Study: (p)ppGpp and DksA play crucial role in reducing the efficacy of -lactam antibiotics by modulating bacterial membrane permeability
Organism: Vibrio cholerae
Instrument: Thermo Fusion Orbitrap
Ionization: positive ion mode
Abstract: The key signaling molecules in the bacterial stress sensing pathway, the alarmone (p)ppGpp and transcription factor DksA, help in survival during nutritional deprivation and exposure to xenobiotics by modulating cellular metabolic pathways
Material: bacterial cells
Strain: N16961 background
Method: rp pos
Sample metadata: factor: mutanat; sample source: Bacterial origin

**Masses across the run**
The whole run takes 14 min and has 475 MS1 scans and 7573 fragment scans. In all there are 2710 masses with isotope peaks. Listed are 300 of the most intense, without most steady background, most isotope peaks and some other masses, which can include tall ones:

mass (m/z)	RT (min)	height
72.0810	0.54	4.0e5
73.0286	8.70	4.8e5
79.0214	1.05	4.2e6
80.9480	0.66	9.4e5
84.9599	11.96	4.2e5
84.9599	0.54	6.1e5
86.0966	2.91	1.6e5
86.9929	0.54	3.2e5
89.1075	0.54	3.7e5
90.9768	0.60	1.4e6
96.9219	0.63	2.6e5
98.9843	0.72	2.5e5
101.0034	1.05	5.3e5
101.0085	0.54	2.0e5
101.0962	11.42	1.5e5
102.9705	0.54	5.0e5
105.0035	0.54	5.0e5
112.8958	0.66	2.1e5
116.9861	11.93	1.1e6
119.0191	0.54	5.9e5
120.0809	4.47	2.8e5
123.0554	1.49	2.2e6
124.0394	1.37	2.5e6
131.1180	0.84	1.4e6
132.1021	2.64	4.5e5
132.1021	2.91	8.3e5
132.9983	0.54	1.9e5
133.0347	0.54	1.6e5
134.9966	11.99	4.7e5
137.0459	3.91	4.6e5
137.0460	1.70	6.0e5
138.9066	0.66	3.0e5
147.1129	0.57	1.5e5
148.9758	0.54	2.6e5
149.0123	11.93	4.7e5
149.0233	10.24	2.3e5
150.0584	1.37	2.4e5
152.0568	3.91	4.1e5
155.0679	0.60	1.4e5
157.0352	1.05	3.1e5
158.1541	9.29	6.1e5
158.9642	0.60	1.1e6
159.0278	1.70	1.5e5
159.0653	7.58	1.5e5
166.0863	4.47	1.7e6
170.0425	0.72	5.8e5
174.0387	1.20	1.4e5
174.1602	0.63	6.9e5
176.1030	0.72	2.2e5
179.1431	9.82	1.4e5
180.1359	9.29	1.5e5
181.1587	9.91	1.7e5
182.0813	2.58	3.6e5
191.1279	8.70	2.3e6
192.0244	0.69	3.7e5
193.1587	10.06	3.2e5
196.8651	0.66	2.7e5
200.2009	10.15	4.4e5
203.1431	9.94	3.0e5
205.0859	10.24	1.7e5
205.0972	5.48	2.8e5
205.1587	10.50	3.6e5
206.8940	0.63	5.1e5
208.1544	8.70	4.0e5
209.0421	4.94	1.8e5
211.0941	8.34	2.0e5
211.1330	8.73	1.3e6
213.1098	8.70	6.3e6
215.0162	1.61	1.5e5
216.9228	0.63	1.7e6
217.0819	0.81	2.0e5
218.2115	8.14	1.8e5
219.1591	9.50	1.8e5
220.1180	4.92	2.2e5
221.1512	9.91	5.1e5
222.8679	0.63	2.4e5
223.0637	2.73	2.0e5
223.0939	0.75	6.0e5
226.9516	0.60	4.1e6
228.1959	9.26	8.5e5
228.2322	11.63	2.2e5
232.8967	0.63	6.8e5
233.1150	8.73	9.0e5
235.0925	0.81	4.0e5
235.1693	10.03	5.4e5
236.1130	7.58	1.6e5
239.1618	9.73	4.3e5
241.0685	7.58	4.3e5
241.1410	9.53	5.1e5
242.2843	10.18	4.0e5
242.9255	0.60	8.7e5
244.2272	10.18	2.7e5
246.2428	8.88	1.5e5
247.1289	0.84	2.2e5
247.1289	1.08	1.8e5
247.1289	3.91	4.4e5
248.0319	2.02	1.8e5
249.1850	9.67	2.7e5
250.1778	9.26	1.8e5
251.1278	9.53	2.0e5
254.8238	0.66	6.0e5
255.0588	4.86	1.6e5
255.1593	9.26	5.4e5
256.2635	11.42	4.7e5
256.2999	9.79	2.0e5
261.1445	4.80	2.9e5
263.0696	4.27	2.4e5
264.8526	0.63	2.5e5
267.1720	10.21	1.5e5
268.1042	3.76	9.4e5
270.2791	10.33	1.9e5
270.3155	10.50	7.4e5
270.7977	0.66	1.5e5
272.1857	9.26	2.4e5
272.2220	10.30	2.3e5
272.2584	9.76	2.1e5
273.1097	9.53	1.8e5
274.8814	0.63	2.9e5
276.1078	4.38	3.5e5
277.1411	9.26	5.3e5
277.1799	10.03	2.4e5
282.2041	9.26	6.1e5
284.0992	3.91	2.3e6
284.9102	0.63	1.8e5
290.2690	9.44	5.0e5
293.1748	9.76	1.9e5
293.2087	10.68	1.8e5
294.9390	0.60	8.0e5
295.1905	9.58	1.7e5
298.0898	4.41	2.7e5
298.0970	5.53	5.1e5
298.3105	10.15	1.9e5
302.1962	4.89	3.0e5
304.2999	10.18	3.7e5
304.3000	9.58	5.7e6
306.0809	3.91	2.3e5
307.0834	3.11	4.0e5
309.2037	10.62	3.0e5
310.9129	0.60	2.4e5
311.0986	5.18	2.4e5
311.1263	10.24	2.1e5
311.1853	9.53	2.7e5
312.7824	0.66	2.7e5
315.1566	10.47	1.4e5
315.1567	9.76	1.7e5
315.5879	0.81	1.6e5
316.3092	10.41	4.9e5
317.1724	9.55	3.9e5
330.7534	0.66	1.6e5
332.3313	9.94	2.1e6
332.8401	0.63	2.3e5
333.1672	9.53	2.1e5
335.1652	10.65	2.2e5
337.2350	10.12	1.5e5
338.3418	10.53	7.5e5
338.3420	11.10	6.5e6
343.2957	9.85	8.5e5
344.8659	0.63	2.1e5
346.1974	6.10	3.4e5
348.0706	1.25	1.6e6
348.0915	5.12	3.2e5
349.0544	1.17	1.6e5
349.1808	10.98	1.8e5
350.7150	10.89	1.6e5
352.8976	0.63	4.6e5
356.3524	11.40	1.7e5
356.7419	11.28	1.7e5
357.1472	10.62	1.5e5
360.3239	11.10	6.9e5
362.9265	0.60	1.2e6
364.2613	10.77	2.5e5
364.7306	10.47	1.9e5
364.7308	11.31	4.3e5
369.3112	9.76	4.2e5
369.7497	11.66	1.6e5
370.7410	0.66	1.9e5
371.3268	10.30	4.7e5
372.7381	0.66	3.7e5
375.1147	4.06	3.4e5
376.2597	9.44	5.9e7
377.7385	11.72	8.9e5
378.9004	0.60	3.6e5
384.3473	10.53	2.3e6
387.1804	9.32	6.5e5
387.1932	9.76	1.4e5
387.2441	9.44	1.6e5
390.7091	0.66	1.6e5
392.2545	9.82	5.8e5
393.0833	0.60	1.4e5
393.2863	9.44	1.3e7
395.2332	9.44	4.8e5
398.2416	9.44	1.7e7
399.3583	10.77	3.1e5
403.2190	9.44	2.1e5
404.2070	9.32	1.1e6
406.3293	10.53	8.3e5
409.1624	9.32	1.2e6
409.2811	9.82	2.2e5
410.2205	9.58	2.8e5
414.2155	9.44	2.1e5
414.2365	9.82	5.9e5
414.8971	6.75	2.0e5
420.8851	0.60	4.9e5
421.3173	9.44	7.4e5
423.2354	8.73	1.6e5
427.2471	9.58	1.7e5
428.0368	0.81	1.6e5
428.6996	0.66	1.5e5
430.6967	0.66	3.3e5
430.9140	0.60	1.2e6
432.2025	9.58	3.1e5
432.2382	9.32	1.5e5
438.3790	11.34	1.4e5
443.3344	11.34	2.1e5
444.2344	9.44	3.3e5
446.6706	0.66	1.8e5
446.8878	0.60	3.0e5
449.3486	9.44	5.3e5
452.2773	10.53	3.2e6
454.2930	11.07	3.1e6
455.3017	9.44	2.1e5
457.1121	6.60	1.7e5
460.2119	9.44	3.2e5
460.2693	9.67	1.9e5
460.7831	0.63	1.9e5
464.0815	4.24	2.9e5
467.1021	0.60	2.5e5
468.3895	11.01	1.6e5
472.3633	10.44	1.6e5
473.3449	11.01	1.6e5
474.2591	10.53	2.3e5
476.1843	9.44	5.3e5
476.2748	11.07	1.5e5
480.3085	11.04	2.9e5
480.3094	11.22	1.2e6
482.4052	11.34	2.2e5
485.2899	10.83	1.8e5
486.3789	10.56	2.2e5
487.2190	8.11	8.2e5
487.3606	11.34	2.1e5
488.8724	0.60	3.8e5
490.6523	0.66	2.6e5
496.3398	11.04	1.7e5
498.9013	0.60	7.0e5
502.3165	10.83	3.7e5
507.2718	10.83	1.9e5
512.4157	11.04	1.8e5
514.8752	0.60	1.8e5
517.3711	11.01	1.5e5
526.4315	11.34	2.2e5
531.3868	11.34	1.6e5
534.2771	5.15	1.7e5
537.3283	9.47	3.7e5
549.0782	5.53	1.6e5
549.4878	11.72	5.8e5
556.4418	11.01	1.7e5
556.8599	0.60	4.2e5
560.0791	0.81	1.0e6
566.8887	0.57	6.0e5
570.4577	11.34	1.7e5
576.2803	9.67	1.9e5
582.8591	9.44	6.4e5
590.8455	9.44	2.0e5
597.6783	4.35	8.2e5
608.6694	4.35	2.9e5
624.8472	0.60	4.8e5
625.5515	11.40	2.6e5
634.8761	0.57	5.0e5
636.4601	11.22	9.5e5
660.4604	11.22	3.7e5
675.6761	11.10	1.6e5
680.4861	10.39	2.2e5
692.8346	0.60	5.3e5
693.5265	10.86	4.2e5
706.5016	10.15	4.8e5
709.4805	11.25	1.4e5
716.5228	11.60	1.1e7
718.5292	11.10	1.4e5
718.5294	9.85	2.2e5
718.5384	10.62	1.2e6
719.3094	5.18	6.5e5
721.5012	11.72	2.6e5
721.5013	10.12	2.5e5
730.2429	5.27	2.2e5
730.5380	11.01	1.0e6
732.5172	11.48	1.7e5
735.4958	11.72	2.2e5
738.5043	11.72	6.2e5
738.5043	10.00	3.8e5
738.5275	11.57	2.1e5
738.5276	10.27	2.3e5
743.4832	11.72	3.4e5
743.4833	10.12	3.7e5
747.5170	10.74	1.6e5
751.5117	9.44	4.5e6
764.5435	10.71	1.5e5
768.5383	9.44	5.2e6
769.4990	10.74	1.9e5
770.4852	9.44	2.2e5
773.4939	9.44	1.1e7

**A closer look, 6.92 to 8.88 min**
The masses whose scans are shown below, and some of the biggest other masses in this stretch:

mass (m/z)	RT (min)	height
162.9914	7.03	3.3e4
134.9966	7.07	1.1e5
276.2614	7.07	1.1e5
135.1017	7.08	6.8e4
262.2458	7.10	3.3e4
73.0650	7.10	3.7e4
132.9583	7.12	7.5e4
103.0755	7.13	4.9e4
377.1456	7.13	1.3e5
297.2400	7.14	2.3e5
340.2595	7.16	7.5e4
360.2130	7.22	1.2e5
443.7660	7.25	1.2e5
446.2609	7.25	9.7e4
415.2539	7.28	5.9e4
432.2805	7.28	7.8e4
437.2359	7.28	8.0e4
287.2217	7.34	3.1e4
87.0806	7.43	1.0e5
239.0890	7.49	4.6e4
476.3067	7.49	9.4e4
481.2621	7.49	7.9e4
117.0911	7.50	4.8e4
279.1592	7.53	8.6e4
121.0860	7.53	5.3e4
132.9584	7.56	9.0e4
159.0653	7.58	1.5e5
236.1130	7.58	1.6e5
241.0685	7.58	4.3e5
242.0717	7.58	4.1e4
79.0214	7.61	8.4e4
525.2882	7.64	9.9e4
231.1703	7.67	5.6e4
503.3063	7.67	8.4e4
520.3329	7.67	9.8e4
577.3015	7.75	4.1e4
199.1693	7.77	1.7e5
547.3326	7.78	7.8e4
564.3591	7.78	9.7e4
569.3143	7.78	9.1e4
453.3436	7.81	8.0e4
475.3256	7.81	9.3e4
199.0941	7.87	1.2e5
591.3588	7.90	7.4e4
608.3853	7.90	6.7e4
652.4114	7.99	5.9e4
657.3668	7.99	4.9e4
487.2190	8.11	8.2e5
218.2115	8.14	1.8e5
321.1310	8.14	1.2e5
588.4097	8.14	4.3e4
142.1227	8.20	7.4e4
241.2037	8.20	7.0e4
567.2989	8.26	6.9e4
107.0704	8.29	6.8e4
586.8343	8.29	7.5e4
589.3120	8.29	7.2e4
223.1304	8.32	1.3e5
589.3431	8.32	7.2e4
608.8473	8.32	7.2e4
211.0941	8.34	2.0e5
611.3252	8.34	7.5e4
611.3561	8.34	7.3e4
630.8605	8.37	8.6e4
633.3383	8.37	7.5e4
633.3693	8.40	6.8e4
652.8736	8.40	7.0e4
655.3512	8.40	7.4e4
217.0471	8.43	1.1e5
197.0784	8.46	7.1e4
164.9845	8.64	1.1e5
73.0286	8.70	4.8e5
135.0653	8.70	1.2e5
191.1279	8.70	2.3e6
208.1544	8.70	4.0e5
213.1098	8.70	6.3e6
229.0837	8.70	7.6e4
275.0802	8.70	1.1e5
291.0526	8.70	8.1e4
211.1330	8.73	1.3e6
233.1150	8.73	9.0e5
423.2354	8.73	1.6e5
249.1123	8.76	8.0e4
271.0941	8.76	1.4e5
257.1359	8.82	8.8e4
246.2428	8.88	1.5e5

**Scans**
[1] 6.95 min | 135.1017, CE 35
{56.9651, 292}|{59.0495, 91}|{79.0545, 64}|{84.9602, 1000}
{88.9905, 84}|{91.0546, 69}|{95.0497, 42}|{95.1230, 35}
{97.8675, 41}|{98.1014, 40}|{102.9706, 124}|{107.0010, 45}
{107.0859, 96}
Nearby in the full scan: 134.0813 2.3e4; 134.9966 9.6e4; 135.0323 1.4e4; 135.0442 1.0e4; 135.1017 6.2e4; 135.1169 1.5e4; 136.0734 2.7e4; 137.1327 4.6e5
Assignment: Best ion formula, uncertain: C6H15O3+. Much of the strong signal is not assigned to this ion. The spectrum may be mixed.

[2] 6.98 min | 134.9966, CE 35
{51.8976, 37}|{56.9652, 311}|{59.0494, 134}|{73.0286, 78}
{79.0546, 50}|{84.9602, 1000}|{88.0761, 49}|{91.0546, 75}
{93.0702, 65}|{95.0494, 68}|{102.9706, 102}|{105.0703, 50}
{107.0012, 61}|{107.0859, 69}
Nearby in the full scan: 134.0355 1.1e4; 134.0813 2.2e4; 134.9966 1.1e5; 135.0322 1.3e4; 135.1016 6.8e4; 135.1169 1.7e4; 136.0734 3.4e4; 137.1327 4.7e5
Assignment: Probably not a sample metabolite as such: calcium adduct ion, CaC2H7O4+. The spectrum may be mixed.

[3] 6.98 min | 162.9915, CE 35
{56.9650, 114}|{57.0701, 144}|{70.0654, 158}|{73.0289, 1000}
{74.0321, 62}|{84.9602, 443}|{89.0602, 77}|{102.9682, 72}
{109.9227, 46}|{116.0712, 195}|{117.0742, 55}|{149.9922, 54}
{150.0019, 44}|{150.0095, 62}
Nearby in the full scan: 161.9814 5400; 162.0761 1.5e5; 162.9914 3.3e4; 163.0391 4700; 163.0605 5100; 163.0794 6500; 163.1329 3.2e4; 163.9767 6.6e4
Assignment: Unassigned. The spectrum may be mixed.

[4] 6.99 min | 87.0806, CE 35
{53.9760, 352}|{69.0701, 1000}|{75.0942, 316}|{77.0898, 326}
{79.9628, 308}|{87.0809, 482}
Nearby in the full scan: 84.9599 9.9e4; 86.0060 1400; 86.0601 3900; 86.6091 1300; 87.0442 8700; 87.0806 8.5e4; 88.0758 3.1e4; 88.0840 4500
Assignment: Likely formula C5H10O ([M+H]+, ion C5H11O+).

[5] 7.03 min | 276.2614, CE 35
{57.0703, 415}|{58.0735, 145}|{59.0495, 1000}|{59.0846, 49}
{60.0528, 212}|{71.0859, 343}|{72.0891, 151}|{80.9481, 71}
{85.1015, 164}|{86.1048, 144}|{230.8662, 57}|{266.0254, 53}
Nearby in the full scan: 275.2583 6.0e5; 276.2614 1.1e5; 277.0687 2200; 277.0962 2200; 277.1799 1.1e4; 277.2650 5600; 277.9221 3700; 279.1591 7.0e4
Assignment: Likely formula C16H34O3 ([M+H]+, ion C16H35O3+). What was isolated is the M+1 isotope of that ion.

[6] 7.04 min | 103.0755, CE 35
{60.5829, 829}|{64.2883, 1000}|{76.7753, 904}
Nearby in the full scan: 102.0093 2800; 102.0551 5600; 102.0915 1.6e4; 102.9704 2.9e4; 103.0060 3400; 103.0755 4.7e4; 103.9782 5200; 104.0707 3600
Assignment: Best ion formula, uncertain: C5H11O2+. This scan alone may not settle the call. Much of the strong signal is not assigned to this ion.

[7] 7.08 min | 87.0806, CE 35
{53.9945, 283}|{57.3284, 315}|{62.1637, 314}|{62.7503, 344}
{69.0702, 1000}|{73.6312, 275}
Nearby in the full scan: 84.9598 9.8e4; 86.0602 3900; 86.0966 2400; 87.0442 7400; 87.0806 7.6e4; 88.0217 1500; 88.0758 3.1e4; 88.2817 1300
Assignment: The ion is C5H11O+. Much of the strong signal is not assigned to this ion.

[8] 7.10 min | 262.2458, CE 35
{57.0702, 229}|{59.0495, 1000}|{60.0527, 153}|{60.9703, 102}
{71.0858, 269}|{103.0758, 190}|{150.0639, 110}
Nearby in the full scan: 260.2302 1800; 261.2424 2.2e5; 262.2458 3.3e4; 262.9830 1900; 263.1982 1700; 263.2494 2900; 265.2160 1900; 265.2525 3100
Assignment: Likely formula C15H32O3 ([M+H]+, ion C15H33O3+). What was isolated is the M+1 isotope of that ion.

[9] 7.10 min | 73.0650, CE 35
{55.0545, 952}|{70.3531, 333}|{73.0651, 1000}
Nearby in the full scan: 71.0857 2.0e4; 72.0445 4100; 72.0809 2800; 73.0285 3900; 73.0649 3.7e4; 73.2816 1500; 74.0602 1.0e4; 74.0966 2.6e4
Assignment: The ion is C4H9O+. This scan alone may not settle the call.
Peak formulas, by exact mass:
- 55.0545 C4H7+
- 73.0651 C4H9O+ precursor
Candidates for C4H8O [M+H]+, with the chance of each:
- 0.13 2-methylpropanal, CC(C)C=O
- 0.07 Butanone, CCC(C)=O
- 0.03 Butanal, CCCC=O
- 0.77 other

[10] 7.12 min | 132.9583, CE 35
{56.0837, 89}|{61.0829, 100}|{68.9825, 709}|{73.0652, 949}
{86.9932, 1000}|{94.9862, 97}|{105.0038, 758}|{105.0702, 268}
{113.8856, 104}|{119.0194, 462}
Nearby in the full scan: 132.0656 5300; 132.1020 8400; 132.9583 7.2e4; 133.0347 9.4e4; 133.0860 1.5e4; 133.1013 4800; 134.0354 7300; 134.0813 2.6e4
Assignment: Not annotated. The spectrum may be mixed.

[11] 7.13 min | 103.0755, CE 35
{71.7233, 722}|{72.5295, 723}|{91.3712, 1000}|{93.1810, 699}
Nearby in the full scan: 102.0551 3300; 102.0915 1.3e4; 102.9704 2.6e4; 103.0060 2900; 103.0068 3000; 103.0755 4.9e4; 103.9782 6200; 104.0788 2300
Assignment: Best ion formula, uncertain: C5H11O2+. This scan alone may not settle the call. Much of the strong signal is not assigned to this ion.

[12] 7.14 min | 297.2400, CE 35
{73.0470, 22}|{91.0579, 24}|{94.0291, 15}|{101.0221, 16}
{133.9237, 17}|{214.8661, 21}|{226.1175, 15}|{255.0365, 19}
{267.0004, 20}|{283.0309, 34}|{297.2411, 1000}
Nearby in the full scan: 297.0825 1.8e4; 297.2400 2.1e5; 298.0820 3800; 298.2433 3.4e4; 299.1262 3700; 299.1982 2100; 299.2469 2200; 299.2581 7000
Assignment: Likely siloxane background ion. This scan alone may not settle the call.

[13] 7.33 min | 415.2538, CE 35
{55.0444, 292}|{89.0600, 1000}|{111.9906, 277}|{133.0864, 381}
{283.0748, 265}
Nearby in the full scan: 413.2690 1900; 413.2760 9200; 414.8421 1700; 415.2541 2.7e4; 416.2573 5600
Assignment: Likely Nonaethylene glycol, OCCOCCOCCOCCOCCOCCOCCOCCOCCO (C18H38O10, [M+H]+).
Peak formulas, by exact mass:
- 89.0600 C4H9O2+
- 133.0864 C6H13O3+
Candidates for C18H38O10 [M+H]+, with the chance of each:
- 0.81 Nonaethylene glycol, OCCOCCOCCOCCOCCOCCOCCOCCOCCO
- 0.04 OCCOCCOCCOCC(COCCO)COCCOCCOCCO
- 0.04 COCOCOCCCOCOCCCOCOCCCOCCOCCO
- 0.11 other

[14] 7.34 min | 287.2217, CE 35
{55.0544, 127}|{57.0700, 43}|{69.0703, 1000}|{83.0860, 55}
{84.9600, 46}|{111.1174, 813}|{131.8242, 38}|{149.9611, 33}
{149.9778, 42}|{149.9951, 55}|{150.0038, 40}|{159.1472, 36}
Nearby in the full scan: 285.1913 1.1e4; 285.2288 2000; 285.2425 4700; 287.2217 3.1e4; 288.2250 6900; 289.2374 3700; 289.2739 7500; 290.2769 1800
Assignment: [M+H]+ of C16H30O4; best candidate, uncertain: 2,2,4-Trimethyl-1,3-pentadienol diisobutyrate, CC(C)C(=O)OCC(C)(C)C(OC(=O)C(C)C)C(C)C. Likely class: Carboxylic acids and derivatives.
Peak formulas, by exact mass:
- 55.0544 C4H7+
- 57.0700 C4H9+
- 69.0703 C5H9+
- 83.0860 C6H11+
- 111.1174 C8H15+
Candidates for C16H30O4 [M+H]+, with the chance of each:
- 0.52 2,2,4-Trimethyl-1,3-pentadienol diisobutyrate, CC(C)C(=O)OCC(C)(C)C(OC(=O)C(C)C)C(C)C
- 0.48 other

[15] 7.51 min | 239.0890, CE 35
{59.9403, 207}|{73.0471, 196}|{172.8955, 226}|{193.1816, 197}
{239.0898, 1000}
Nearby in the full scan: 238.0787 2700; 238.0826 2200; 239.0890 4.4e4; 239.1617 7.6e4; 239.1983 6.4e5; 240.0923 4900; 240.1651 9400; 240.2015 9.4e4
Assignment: The ion is C10H16NaO5+. This ion alone may not settle the call. The spectrum may be mixed.

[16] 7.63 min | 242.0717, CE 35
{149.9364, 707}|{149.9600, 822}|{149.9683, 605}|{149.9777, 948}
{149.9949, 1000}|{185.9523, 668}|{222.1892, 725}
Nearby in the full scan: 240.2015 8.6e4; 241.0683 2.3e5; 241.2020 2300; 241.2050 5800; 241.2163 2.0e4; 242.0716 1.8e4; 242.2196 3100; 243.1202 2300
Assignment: The ion is C9H14NaO6+. What was isolated is the M+1 isotope of that ion.

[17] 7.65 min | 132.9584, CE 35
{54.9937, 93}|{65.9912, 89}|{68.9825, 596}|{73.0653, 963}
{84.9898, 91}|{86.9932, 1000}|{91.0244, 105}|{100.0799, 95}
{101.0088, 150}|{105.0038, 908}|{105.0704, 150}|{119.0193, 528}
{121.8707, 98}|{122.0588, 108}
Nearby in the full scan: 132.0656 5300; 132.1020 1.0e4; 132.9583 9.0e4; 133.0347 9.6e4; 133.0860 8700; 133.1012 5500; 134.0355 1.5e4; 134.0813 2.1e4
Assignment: Not annotated. The spectrum may be mixed.

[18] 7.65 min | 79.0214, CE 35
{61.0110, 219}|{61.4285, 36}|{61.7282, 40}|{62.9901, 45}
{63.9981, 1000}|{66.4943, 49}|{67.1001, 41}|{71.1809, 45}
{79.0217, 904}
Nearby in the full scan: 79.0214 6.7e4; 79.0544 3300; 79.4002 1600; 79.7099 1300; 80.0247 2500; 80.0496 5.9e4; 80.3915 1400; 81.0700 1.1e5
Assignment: Dimethyl sulfoxide, C[S+](C)[O-]; C2H6OS, [M+H]+. No standard was run.
Peak formulas, by exact mass:
- 61.0110 C2H5S+
- 62.9901 CH3OS+
- 79.0217 C2H7OS+ precursor
Candidates for C2H6OS [M+H]+, with the chance of each:
- 0.91 Dimethyl sulfoxide, C[S+](C)[O-]
- 0.09 other

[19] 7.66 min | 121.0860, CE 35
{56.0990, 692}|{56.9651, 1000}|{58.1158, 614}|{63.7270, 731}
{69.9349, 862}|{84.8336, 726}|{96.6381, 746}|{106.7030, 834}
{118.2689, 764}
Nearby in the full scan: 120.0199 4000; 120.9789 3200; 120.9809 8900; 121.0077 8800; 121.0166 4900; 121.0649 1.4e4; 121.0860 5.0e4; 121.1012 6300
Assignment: Best ion formula, uncertain: C5H13O3+. This scan alone may not settle the call. Much of the strong signal is not assigned to this ion.

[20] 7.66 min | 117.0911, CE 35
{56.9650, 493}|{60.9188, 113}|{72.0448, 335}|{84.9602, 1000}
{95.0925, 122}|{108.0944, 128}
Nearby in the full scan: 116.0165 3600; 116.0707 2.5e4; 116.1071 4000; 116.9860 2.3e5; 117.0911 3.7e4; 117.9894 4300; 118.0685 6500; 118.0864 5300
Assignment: Likely formula C6H12O2 ([M+H]+, ion C6H13O2+). Much of the strong signal is not assigned to this ion. The spectrum may be mixed.

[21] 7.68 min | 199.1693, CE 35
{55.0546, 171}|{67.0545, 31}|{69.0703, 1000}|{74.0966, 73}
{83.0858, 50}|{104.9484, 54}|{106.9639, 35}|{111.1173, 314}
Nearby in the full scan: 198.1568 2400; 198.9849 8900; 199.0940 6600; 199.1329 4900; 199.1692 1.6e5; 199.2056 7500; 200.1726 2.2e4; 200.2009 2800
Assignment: Likely formula C12H22O2 ([M+H]+, ion C12H23O2+).
Peak formulas, by exact mass:
- 55.0546 C4H7+
- 69.0703 C5H9+
- 83.0858 C6H11+
- 111.1173 C8H15+

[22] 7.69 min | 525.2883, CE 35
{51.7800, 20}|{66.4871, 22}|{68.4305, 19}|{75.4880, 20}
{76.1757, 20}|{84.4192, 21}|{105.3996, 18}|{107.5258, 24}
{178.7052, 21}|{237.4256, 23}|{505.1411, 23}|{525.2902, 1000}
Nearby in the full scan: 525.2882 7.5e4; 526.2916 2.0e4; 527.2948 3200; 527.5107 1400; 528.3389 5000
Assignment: The ion is C22H46NaO12+. This ion alone may not settle the call.

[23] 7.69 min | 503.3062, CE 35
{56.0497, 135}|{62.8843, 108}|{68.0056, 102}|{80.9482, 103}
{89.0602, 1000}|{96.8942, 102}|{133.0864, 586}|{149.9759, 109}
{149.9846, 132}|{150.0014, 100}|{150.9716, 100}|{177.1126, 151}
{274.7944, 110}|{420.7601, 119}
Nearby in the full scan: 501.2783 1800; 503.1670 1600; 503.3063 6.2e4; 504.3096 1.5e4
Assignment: Likely undecaethylene glycol, OCCOCCOCCOCCOCCOCCOCCOCCOCCOCCOCCO (C22H46O12, [M+H]+). Likely class: Organooxygen compounds.
Peak formulas, by exact mass:
- 89.0602 C4H9O2+
- 133.0864 C6H13O3+
- 177.1126 C8H17O4+
Candidates for C22H46O12 [M+H]+, with the chance of each:
- 0.74 undecaethylene glycol, OCCOCCOCCOCCOCCOCCOCCOCCOCCOCCOCCO
- 0.26 other

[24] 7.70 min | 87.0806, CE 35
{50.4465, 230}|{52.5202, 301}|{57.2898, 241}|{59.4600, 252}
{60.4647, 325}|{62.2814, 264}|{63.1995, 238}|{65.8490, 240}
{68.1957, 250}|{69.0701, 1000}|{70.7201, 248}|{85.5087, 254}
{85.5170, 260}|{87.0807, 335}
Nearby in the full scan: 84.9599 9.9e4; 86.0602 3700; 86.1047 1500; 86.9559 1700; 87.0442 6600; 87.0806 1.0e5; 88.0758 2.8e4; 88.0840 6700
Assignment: The ion is C5H11O+. This scan alone may not settle the call. Much of the strong signal is not assigned to this ion.

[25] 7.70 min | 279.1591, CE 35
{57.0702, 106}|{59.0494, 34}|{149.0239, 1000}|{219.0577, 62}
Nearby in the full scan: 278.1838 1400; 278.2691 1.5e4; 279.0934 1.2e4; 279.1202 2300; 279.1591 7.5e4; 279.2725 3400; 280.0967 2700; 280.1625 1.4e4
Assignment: Likely Dibutyl phthalate, CCCCOC(=O)c1ccccc1C(=O)OCCCC or a close isomer (C16H22O4, [M+H]+).
Peak formulas, by exact mass:
- 57.0702 C4H9+
- 149.0239 C8H5O3+

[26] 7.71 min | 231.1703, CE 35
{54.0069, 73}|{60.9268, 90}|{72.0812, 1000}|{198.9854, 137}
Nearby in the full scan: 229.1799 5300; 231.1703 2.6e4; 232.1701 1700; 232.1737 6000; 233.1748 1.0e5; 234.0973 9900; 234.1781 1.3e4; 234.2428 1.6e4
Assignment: Best ion formula, uncertain: C11H23N2O3+. Likely class: Carboxylic acids and derivatives.
Peak formulas, by exact mass:
- 72.0812 C4H10N+
Candidates for C11H22N2O3 [M+H]+, with the chance of each:
- 0.06 NCCCCNC(=O)CCCCCC(=O)O (in silico)
- 0.05 ValylIsoleucine, CCC(C)C(NC(=O)C(N)C(C)C)C(=O)O
- 0.05 Valylleucine, CC(C)CC(NC(=O)C(N)C(C)C)C(=O)O
- 0.84 other

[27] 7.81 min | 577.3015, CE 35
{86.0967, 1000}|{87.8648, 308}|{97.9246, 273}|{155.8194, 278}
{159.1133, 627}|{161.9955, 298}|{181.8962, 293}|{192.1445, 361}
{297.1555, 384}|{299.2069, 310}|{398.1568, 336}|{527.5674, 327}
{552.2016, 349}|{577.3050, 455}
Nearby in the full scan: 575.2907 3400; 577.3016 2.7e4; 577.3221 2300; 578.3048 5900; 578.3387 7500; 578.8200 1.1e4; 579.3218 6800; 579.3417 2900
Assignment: The ion is C24H45N6O8S+. This scan alone may not settle the call.

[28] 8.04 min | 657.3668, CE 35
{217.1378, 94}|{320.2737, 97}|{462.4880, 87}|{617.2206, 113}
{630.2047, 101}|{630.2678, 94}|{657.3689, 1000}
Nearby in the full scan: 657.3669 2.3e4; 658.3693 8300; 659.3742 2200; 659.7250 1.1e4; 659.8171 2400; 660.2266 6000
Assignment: Best ion formula, uncertain: C28H58NaO15+. This ion alone may not settle the call.

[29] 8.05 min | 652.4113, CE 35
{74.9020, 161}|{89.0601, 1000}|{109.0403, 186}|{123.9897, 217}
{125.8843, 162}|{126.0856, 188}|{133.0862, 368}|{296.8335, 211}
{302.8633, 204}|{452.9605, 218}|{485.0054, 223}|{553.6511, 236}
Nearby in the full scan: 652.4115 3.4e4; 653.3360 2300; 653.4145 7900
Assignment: [M+NH4]+ of C28H58O15; best candidate, uncertain: HO-PEG14-OH, OCCOCCOCCOCCOCCOCCOCCOCCOCCOCCOCCOCCOCCOCCO. Much of the strong signal is not assigned to this ion.

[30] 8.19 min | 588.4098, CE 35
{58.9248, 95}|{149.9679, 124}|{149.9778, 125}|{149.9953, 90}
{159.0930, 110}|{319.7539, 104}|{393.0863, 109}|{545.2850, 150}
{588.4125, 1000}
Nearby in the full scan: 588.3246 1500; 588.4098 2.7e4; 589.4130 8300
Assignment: Best ion formula, uncertain: C30H55N5NaO5+. This ion alone may not settle the call.

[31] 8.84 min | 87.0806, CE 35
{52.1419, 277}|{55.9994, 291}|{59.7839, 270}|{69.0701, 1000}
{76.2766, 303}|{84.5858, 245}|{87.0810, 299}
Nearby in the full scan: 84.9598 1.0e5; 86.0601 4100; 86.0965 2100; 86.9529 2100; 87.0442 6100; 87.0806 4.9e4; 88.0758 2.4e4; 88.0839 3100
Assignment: The ion is C5H11O+. This scan alone may not settle the call. Much of the strong signal is not assigned to this ion.

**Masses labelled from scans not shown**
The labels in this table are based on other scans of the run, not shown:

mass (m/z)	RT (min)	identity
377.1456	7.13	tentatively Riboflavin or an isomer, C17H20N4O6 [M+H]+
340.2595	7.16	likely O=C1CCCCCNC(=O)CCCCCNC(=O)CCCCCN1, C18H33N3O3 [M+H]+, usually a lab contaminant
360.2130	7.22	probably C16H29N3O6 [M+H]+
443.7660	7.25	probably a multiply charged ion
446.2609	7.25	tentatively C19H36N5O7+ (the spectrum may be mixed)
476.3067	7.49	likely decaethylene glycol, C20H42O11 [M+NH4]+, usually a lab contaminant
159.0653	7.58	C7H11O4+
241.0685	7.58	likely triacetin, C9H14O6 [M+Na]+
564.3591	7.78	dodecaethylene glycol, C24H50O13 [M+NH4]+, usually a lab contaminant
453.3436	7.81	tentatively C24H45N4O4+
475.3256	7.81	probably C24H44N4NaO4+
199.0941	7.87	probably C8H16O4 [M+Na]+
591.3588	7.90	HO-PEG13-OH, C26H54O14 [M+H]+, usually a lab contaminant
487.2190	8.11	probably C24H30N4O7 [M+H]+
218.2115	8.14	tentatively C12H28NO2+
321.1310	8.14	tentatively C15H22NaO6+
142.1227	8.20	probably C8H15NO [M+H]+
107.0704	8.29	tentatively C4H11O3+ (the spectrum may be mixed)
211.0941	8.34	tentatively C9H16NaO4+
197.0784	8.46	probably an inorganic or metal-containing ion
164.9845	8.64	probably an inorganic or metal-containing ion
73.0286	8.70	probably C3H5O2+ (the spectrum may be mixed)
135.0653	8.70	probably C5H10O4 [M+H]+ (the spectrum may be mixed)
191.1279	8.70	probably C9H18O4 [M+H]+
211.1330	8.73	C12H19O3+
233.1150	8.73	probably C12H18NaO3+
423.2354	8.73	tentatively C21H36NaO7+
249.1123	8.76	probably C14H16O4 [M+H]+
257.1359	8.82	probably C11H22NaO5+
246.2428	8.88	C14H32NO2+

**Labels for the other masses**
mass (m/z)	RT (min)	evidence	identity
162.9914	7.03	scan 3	unlabelled
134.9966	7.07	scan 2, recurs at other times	probably a calcium adduct ion (perhaps background, or a peak's tail)
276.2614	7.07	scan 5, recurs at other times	perhaps an isotope peak of C16H35O3+ (perhaps background, or a peak's tail)
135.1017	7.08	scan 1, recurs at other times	tentatively C6H15O3+ (the spectrum may be mixed) (perhaps background, or a peak's tail)
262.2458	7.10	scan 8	perhaps an isotope peak of C15H33O3+
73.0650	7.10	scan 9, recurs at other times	probably C4H9O+ (perhaps background, or a peak's tail)
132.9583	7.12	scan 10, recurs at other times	unlabelled (perhaps background, or a peak's tail)
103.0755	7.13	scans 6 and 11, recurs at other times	tentatively C5H11O2+ (the spectrum may be mixed) (perhaps background, or a peak's tail)
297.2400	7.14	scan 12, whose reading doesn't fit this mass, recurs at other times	unlabelled (perhaps background, or a peak's tail)
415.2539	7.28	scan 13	likely Nonaethylene glycol, C18H38O10 [M+H]+, usually a lab contaminant
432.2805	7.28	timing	probably [M+NH4]+ of the molecule that gives 415.2539 (likely Nonaethylene glycol), usually a lab contaminant
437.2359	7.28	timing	probably [M+Na]+ of the molecule that gives 415.2539 (likely Nonaethylene glycol), usually a lab contaminant
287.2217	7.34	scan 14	tentatively 2,2,4-Trimethyl-1,3-pentadienol diisobutyrate, C16H30O4 [M+H]+, usually a lab contaminant
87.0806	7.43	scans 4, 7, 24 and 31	probably C5H10O [M+H]+
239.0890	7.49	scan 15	probably C10H16NaO5+ (the spectrum may be mixed)
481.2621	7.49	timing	probably [M+Na]+ of the molecule that gives 476.3067 (likely decaethylene glycol), usually a lab contaminant
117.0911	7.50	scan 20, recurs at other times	probably C6H12O2 [M+H]+ (the spectrum may be mixed) (perhaps background, or a peak's tail)
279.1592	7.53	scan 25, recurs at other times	likely Dibutyl phthalate or an isomer, C16H22O4 [M+H]+, usually a lab contaminant (perhaps background, or a peak's tail)
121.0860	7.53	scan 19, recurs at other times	tentatively C5H13O3+ (the spectrum may be mixed) (perhaps background, or a peak's tail)
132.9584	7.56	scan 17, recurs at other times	unlabelled (perhaps background, or a peak's tail)
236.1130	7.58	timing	probably [M+NH4]+ of the molecule that gives 241.0685 (likely triacetin)
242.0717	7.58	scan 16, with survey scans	probably an isotope peak of 241.0685
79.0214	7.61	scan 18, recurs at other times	Dimethyl sulfoxide, C2H6OS [M+H]+, usually a lab contaminant (perhaps background, or a peak's tail)
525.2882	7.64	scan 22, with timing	probably [M+Na]+ of the molecule that gives 503.3063 (likely undecaethylene glycol), usually a lab contaminant
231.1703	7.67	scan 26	tentatively C11H23N2O3+
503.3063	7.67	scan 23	likely undecaethylene glycol, C22H46O12 [M+H]+, usually a lab contaminant
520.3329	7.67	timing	probably [M+NH4]+ of the molecule that gives 503.3063 (likely undecaethylene glycol), usually a lab contaminant
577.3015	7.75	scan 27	probably C24H45N6O8S+
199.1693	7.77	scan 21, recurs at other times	probably C12H22O2 [M+H]+ (perhaps background, or a peak's tail)
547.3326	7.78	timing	probably [M+H]+ of the molecule that gives 564.3591 (dodecaethylene glycol), usually a lab contaminant
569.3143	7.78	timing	probably [M+Na]+ of the molecule that gives 564.3591 (dodecaethylene glycol), usually a lab contaminant
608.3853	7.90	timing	probably [M+NH4]+ of the molecule that gives 591.3588 (HO-PEG13-OH), usually a lab contaminant
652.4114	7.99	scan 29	tentatively HO-PEG14-OH, C28H58O15 [M+NH4]+ (the spectrum may be mixed), usually a lab contaminant
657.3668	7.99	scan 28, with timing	probably [M+Na]+ of the molecule that gives 652.4114 (tentatively HO-PEG14-OH), usually a lab contaminant
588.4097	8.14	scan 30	tentatively C30H55N5NaO5+
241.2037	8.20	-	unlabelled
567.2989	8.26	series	probably an ethoxylated polymer, in a series 44.026 Da apart in neutral mass
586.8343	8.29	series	probably an ethoxylated polymer, in a series 44.026 Da apart in neutral mass
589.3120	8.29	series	probably an ethoxylated polymer, in a series 44.026 Da apart in neutral mass
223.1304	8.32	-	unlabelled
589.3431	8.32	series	probably an ethoxylated polymer, in a series 44.026 Da apart in neutral mass
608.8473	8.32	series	probably an ethoxylated polymer, in a series 44.026 Da apart in neutral mass
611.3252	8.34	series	probably an ethoxylated polymer, in a series 44.026 Da apart in neutral mass
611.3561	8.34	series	probably an ethoxylated polymer, in a series 44.026 Da apart in neutral mass
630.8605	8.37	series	probably an ethoxylated polymer, in a series 44.026 Da apart in neutral mass
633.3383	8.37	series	probably an ethoxylated polymer, in a series 44.026 Da apart in neutral mass
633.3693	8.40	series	probably an ethoxylated polymer, in a series 44.026 Da apart in neutral mass
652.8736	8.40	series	probably an ethoxylated polymer, in a series 44.026 Da apart in neutral mass
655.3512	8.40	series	probably an ethoxylated polymer, in a series 44.026 Da apart in neutral mass
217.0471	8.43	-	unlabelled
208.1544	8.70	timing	probably [M+NH4]+ of the molecule that gives 191.1279 (C9H18O4)
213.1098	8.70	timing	probably [M+Na]+ of the molecule that gives 191.1279 (C9H18O4)
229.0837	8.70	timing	probably [M+K]+ of the molecule that gives 191.1279 (C9H18O4)
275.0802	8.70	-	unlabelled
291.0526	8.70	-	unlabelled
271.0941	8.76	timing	probably [M+Na]+ of the molecule that gives 249.1123 (C14H16O4)

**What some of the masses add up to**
- At 7.28 min, 3 masses probably come from one molecule, likely Nonaethylene glycol (C18H38O10), usually a lab contaminant: 415.2539 [M+H]+, 437.2359 [M+Na]+ and 432.2805 [M+NH4]+.
- At 7.49 min, 2 masses probably come from one molecule, likely decaethylene glycol (C20H42O11), usually a lab contaminant: 476.3067 [M+NH4]+ and 481.2621 [M+Na]+.
- At 7.58 min, 2 masses probably come from one molecule, likely triacetin (C9H14O6): 241.0685 [M+Na]+ and 236.1130 [M+NH4]+.
- At 7.67 min, 3 masses probably come from one molecule, likely undecaethylene glycol (C22H46O12), usually a lab contaminant: 503.3063 [M+H]+, 525.2882 [M+Na]+ and 520.3329 [M+NH4]+.
- At 7.78 min, 3 masses probably come from one molecule, dodecaethylene glycol (C24H50O13), usually a lab contaminant: 564.3591 [M+NH4]+, 547.3326 [M+H]+ and 569.3143 [M+Na]+.
- At 7.90 min, 2 masses probably come from one molecule, HO-PEG13-OH (C26H54O14), usually a lab contaminant: 591.3588 [M+H]+ and 608.3853 [M+NH4]+.
- At 7.99 min, 2 masses probably come from one molecule, tentatively HO-PEG14-OH (C28H58O15), usually a lab contaminant: 652.4114 [M+NH4]+ and 657.3668 [M+Na]+.
- At 8.70 min, 4 masses probably come from one molecule, C9H18O4: 191.1279 [M+H]+, 213.1098 [M+Na]+, 208.1544 [M+NH4]+ and 229.0837 [M+K]+.
- At 8.76 min, 2 masses probably come from one molecule, C14H16O4: 249.1123 [M+H]+ and 271.0941 [M+Na]+.